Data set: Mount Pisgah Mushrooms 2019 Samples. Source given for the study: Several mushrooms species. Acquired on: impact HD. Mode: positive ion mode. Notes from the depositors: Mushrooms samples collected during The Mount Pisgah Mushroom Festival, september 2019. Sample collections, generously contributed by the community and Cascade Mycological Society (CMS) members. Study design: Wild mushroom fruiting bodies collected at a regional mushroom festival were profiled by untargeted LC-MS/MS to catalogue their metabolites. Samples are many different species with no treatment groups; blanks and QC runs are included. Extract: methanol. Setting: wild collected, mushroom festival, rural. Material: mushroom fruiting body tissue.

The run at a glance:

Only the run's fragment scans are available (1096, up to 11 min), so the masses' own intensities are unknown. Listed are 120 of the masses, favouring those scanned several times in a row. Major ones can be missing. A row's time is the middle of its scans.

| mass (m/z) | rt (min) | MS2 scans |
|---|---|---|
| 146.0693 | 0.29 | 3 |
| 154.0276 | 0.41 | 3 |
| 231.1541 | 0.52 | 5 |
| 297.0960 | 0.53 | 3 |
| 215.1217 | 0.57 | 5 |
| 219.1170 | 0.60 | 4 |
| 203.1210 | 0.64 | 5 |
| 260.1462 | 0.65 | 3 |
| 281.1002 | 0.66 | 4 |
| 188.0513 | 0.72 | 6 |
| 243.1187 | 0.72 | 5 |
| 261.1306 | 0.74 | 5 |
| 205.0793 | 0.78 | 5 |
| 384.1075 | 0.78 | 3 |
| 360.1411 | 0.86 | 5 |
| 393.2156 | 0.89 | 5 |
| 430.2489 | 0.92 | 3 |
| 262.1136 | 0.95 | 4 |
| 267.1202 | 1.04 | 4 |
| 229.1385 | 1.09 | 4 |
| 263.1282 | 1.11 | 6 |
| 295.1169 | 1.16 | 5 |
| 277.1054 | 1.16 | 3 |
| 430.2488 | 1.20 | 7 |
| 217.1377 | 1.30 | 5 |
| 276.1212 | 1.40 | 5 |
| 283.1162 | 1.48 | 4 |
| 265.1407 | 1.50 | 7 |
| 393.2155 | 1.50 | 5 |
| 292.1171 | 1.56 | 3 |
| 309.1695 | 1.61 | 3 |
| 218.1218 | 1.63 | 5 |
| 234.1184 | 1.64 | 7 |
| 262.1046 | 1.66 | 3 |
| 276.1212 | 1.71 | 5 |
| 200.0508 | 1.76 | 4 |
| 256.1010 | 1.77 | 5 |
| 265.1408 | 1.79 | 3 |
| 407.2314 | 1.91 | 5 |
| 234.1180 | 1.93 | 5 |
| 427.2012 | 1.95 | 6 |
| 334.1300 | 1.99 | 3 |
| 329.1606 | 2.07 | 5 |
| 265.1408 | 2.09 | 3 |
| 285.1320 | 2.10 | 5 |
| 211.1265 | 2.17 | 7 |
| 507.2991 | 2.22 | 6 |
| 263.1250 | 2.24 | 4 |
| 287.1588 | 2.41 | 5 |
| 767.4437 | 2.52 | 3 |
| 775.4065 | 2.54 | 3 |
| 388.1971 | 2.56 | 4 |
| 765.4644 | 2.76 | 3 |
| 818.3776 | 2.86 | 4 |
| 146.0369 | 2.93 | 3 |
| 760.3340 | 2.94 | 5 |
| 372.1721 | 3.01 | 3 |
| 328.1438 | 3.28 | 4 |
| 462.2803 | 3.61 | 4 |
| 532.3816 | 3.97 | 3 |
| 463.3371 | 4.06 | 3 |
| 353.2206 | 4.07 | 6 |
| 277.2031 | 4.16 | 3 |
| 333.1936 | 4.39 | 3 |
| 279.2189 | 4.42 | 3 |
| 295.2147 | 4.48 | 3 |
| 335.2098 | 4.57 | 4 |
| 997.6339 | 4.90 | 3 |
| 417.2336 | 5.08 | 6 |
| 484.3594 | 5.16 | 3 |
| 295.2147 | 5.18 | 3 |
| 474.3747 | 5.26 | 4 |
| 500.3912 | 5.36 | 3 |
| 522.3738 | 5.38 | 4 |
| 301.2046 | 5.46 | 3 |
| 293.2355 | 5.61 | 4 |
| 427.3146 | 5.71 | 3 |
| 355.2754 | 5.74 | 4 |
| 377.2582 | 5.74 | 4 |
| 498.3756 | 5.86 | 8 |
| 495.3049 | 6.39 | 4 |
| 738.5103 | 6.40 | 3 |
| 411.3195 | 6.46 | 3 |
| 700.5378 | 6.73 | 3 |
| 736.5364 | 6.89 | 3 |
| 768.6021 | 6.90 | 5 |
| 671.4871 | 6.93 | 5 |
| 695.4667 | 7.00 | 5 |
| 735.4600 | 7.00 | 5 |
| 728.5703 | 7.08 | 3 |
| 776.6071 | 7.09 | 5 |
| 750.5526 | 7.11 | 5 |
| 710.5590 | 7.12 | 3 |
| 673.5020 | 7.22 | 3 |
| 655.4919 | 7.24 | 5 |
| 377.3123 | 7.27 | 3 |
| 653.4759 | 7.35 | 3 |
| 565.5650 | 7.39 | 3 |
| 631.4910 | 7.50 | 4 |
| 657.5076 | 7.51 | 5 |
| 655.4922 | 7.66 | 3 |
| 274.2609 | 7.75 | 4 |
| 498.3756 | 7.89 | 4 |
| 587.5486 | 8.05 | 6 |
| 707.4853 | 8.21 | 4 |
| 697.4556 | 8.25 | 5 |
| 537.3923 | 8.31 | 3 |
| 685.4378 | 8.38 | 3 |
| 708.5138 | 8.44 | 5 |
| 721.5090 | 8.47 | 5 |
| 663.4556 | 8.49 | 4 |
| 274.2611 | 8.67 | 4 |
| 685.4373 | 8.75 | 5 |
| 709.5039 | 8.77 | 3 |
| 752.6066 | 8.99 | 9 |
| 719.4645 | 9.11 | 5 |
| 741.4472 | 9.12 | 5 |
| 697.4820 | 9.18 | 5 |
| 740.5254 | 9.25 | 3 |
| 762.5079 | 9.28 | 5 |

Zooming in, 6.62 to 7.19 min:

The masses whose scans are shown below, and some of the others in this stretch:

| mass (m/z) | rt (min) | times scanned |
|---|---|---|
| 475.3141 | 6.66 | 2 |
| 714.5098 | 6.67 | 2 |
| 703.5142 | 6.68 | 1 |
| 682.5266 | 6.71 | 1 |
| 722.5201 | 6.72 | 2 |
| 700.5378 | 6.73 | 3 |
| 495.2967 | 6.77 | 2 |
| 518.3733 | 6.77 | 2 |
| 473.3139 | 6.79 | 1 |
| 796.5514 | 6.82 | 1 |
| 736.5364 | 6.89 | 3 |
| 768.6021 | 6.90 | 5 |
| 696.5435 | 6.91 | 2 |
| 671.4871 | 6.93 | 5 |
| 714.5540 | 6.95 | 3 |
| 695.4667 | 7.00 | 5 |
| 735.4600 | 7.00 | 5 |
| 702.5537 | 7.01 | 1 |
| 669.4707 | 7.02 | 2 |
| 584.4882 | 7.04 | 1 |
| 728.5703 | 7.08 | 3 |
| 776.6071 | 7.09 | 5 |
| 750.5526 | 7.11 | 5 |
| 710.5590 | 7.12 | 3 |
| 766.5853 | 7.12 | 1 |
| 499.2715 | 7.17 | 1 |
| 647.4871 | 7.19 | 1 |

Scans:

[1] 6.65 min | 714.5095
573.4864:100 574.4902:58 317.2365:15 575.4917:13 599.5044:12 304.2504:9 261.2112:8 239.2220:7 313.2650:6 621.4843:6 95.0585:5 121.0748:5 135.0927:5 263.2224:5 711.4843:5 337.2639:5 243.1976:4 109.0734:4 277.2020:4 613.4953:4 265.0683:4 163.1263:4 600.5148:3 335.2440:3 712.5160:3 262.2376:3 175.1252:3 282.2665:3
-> [M+H]+ of PE 34:3, C39H72NO8P (rule-based lipid annotation).
Peak formulas, by exact mass:
m/z 621.4843 C34H70O7P+ (C5H3NO lost)
m/z 573.4864 C37H65O4+
m/z 317.2365 C20H31NO2+•
m/z 277.2020 C14H29O5+
m/z 263.2224 C14H31O4+

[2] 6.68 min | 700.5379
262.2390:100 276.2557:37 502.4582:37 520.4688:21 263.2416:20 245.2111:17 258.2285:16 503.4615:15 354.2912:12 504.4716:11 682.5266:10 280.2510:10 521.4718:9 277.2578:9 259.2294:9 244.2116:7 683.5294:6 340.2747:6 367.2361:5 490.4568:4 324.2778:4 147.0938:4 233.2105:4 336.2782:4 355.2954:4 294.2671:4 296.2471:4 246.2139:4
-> A weak lead: HexCer 33:2;O3, C39H73NO9, [M+H]+.
Peak formulas, by exact mass:
m/z 682.5266 C39H72NO8+ (H2O lost)
m/z 504.4716 C37H60+•
m/z 354.2912 C25H38O+•
m/z 262.2390 C14H32NO3+
m/z 245.2111 C14H29O3+
m/z 233.2105 C13H29O3+

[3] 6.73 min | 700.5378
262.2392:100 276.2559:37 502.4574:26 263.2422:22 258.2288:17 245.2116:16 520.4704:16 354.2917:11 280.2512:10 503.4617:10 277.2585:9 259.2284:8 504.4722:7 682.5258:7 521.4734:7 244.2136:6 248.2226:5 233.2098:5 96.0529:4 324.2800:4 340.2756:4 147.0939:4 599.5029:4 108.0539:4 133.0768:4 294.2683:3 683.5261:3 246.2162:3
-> Best ion formula, uncertain: C39H74NO9+.

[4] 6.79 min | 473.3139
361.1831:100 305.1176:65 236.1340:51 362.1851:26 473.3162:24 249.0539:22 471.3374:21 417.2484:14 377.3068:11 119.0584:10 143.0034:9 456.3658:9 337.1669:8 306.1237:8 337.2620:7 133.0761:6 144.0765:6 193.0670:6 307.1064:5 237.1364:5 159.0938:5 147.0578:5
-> Neutral losses: C4H8 to 417.2484. Low-mass fragments fit 144.0765 C5H10N3O2+, 133.0761 C8H9N2+.

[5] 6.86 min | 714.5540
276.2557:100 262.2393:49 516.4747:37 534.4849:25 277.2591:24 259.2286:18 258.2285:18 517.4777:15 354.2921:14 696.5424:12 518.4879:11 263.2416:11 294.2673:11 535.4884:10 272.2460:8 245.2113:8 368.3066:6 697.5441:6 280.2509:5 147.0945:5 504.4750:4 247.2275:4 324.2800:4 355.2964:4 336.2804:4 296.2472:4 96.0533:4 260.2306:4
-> Best ion formula, uncertain: C40H76NO9+.

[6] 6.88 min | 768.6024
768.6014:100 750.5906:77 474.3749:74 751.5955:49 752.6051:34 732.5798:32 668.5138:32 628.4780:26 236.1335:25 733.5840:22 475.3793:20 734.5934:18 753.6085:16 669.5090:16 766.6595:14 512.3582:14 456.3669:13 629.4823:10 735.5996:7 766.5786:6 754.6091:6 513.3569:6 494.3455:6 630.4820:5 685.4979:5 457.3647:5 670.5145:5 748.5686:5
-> Neutral losses: H2O to 750.5906, 2 H2O to 732.5798.

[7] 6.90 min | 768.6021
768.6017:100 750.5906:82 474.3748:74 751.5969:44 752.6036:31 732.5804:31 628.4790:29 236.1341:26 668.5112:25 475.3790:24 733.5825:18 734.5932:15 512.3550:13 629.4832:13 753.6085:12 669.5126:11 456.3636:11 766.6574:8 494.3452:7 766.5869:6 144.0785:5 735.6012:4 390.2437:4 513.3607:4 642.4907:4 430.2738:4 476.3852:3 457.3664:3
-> Neutral losses: H2O to 750.5906, 2 H2O to 732.5804.

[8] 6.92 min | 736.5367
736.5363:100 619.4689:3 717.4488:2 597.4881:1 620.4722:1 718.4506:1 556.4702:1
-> A weak lead: HexCer 34:2;O3, C40H75NO9, [M+Na]+. Another ion of the same compound would help confirm this.
Peak formulas, by exact mass:
m/z 736.5363 C40H75NNaO9+ (precursor)
m/z 556.4702 C34H63NNaO3+

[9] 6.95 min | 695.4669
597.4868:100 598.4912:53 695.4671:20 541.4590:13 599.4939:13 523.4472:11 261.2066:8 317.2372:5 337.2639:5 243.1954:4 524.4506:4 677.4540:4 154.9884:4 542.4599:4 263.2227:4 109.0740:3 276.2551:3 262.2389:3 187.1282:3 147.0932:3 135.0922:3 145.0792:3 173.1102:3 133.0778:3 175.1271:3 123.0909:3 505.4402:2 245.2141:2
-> Best ion formula, uncertain: C39H68O8P+.
Peak formulas, by exact mass:
m/z 695.4671 C39H68O8P+ (precursor)
m/z 677.4540 C39H66O7P+ (H2O lost)
m/z 597.4868 C39H65O4+ (H3PO4 lost)
m/z 541.4590 C36H61O3+
m/z 261.2066 C14H29O4+
m/z 243.1954 C14H27O3+

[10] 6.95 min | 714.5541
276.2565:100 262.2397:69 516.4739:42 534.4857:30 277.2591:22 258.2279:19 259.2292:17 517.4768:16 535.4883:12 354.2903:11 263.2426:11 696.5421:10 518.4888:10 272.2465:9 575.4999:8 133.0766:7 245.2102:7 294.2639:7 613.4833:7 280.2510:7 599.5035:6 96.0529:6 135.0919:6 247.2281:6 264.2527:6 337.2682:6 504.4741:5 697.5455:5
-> Comes out with scan 8, and the two masses fit one molecule, C40H75NO9, as [M+Na]+ there and [M+H]+ here. The ion is then C40H76NO9+.

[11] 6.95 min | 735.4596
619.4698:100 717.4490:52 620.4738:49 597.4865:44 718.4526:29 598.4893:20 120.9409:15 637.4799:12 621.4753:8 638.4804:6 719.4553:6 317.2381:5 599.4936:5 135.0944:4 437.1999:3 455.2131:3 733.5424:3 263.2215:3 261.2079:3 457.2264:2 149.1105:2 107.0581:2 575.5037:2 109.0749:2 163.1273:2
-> Best ion formula, uncertain: C39H69NaO9P+. A better scan would help confirm this.

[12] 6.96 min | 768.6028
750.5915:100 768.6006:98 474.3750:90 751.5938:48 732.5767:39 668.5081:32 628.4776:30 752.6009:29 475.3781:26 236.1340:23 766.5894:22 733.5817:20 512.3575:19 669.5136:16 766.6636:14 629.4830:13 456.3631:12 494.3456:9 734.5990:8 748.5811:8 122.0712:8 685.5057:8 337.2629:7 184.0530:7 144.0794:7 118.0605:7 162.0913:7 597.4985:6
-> Neutral losses: H2O to 750.5915. Low-mass fragments fit 122.0712 C6H8N3+.

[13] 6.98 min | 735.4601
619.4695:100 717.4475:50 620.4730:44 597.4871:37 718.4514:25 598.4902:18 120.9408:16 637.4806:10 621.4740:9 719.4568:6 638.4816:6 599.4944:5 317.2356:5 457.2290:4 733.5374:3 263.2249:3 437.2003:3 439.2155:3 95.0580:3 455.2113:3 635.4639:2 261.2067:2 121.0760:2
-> Best ion formula, uncertain: C39H69NaO9P+. A better scan would help confirm this.

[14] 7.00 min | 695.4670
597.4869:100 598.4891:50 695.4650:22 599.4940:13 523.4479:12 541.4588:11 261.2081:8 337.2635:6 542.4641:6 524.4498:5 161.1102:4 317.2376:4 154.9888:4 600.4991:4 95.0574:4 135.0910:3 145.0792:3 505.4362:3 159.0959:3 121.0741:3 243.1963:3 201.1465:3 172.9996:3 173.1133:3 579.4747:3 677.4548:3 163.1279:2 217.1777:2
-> Best ion formula, uncertain: C39H68O8P+.
Peak formulas, by exact mass:
m/z 695.4650 C39H68O8P+ (precursor)
m/z 597.4869 C39H65O4+ (H3PO4 lost)
m/z 541.4588 C36H61O3+

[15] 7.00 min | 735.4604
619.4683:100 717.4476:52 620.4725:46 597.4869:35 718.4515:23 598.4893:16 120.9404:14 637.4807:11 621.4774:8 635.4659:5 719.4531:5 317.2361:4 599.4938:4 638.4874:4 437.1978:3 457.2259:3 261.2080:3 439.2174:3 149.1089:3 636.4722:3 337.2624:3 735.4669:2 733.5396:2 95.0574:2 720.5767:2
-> Best ion formula, uncertain: C39H69NaO9P+. A better scan would help confirm this.

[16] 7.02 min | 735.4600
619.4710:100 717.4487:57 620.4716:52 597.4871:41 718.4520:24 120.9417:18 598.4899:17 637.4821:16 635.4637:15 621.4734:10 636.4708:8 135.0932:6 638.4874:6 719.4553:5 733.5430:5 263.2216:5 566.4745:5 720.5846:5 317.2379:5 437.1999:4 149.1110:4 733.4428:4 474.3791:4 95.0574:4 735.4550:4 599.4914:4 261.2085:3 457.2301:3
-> Best ion formula, uncertain: C39H69NaO9P+. A better scan would help confirm this.

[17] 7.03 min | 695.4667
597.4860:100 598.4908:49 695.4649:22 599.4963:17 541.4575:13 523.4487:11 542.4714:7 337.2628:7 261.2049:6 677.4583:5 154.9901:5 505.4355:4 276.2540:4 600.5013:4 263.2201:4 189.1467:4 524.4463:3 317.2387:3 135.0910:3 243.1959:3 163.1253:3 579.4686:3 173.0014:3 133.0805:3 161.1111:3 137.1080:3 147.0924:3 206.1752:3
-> Best ion formula, uncertain: C39H68O8P+.
Peak formulas, by exact mass:
m/z 695.4649 C39H68O8P+ (precursor)
m/z 597.4860 C39H65O4+ (H3PO4 lost)
m/z 505.4355 C29H62O4P+
m/z 261.2049 C14H29O4+
m/z 154.9901 C6H4O3P+

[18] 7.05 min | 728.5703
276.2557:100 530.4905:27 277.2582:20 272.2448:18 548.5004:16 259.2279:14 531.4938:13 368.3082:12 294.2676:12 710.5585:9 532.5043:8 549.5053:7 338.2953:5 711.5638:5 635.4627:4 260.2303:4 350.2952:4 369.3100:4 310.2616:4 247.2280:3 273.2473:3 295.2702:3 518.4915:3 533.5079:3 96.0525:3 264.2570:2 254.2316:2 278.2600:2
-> Best ion formula, uncertain: C41H78NO9+. A better scan would help confirm this.

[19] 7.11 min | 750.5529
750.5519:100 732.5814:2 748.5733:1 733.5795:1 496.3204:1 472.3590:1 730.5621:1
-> The ion is C41H77NNaO9+. A better scan would help confirm this.

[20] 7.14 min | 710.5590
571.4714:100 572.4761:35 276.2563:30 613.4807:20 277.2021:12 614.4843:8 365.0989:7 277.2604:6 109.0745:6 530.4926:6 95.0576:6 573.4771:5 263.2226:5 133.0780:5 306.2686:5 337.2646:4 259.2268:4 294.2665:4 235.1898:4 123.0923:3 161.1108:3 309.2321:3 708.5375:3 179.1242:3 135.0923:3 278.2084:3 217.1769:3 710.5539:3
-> Best ion formula, uncertain: C41H76NO8+. A better scan would help confirm this. Much of the strong signal is not assigned to this ion.

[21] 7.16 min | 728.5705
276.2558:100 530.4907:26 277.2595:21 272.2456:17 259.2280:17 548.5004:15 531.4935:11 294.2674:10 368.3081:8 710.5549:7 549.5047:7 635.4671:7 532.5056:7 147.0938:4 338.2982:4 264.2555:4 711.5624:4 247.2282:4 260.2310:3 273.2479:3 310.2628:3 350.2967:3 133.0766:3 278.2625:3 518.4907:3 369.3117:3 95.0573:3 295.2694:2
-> Best ion formula, uncertain: C41H78NO9+. A better scan would help confirm this.

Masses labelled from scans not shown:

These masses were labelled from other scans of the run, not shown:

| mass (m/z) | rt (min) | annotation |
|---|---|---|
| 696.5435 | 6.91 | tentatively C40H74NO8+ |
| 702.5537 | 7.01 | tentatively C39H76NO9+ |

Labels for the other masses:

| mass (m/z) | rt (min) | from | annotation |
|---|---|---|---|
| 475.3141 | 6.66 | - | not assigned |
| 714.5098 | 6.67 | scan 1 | PE 34:3, C39H72NO8P [M+H]+ |
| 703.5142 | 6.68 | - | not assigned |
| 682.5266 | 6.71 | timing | probably [M+H-H2O]+ of the molecule that gives 700.5378 (tentatively HexCer 33:2;O3) |
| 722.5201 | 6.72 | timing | probably [M+Na]+ of the molecule that gives 700.5378 (tentatively HexCer 33:2;O3) |
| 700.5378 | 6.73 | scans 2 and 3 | tentatively HexCer 33:2;O3, C39H73NO9 [M+H]+ |
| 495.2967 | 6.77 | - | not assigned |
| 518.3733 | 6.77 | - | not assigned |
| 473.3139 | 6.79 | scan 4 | not assigned |
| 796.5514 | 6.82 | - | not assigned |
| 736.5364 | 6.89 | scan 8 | tentatively HexCer 34:2;O3, C40H75NO9 [M+Na]+ |
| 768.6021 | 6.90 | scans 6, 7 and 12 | not assigned |
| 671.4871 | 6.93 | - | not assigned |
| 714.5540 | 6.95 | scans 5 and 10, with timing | probably [M+H]+ of the molecule that gives 736.5364 (tentatively HexCer 34:2;O3) |
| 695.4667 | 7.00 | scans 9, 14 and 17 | tentatively C39H68O8P+ |
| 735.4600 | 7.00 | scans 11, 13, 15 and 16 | tentatively C39H69NaO9P+ |
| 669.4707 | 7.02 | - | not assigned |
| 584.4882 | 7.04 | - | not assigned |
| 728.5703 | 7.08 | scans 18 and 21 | tentatively C41H78NO9+ |
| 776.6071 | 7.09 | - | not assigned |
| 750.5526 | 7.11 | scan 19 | probably C41H77NNaO9+ |
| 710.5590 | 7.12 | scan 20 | tentatively C41H76NO8+ (the spectrum may be mixed) |
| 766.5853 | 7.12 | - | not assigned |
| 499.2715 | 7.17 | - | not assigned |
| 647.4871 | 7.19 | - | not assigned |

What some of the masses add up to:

- At 6.73 min, 3 masses probably come from one molecule, tentatively HexCer 33:2;O3 (C39H73NO9): 700.5378 [M+H]+, 722.5201 [M+Na]+ and 682.5266 [M+H-H2O]+.
- At 6.89 min, 2 masses probably come from one molecule, tentatively HexCer 34:2;O3 (C40H75NO9): 736.5364 [M+Na]+ and 714.5540 [M+H]+.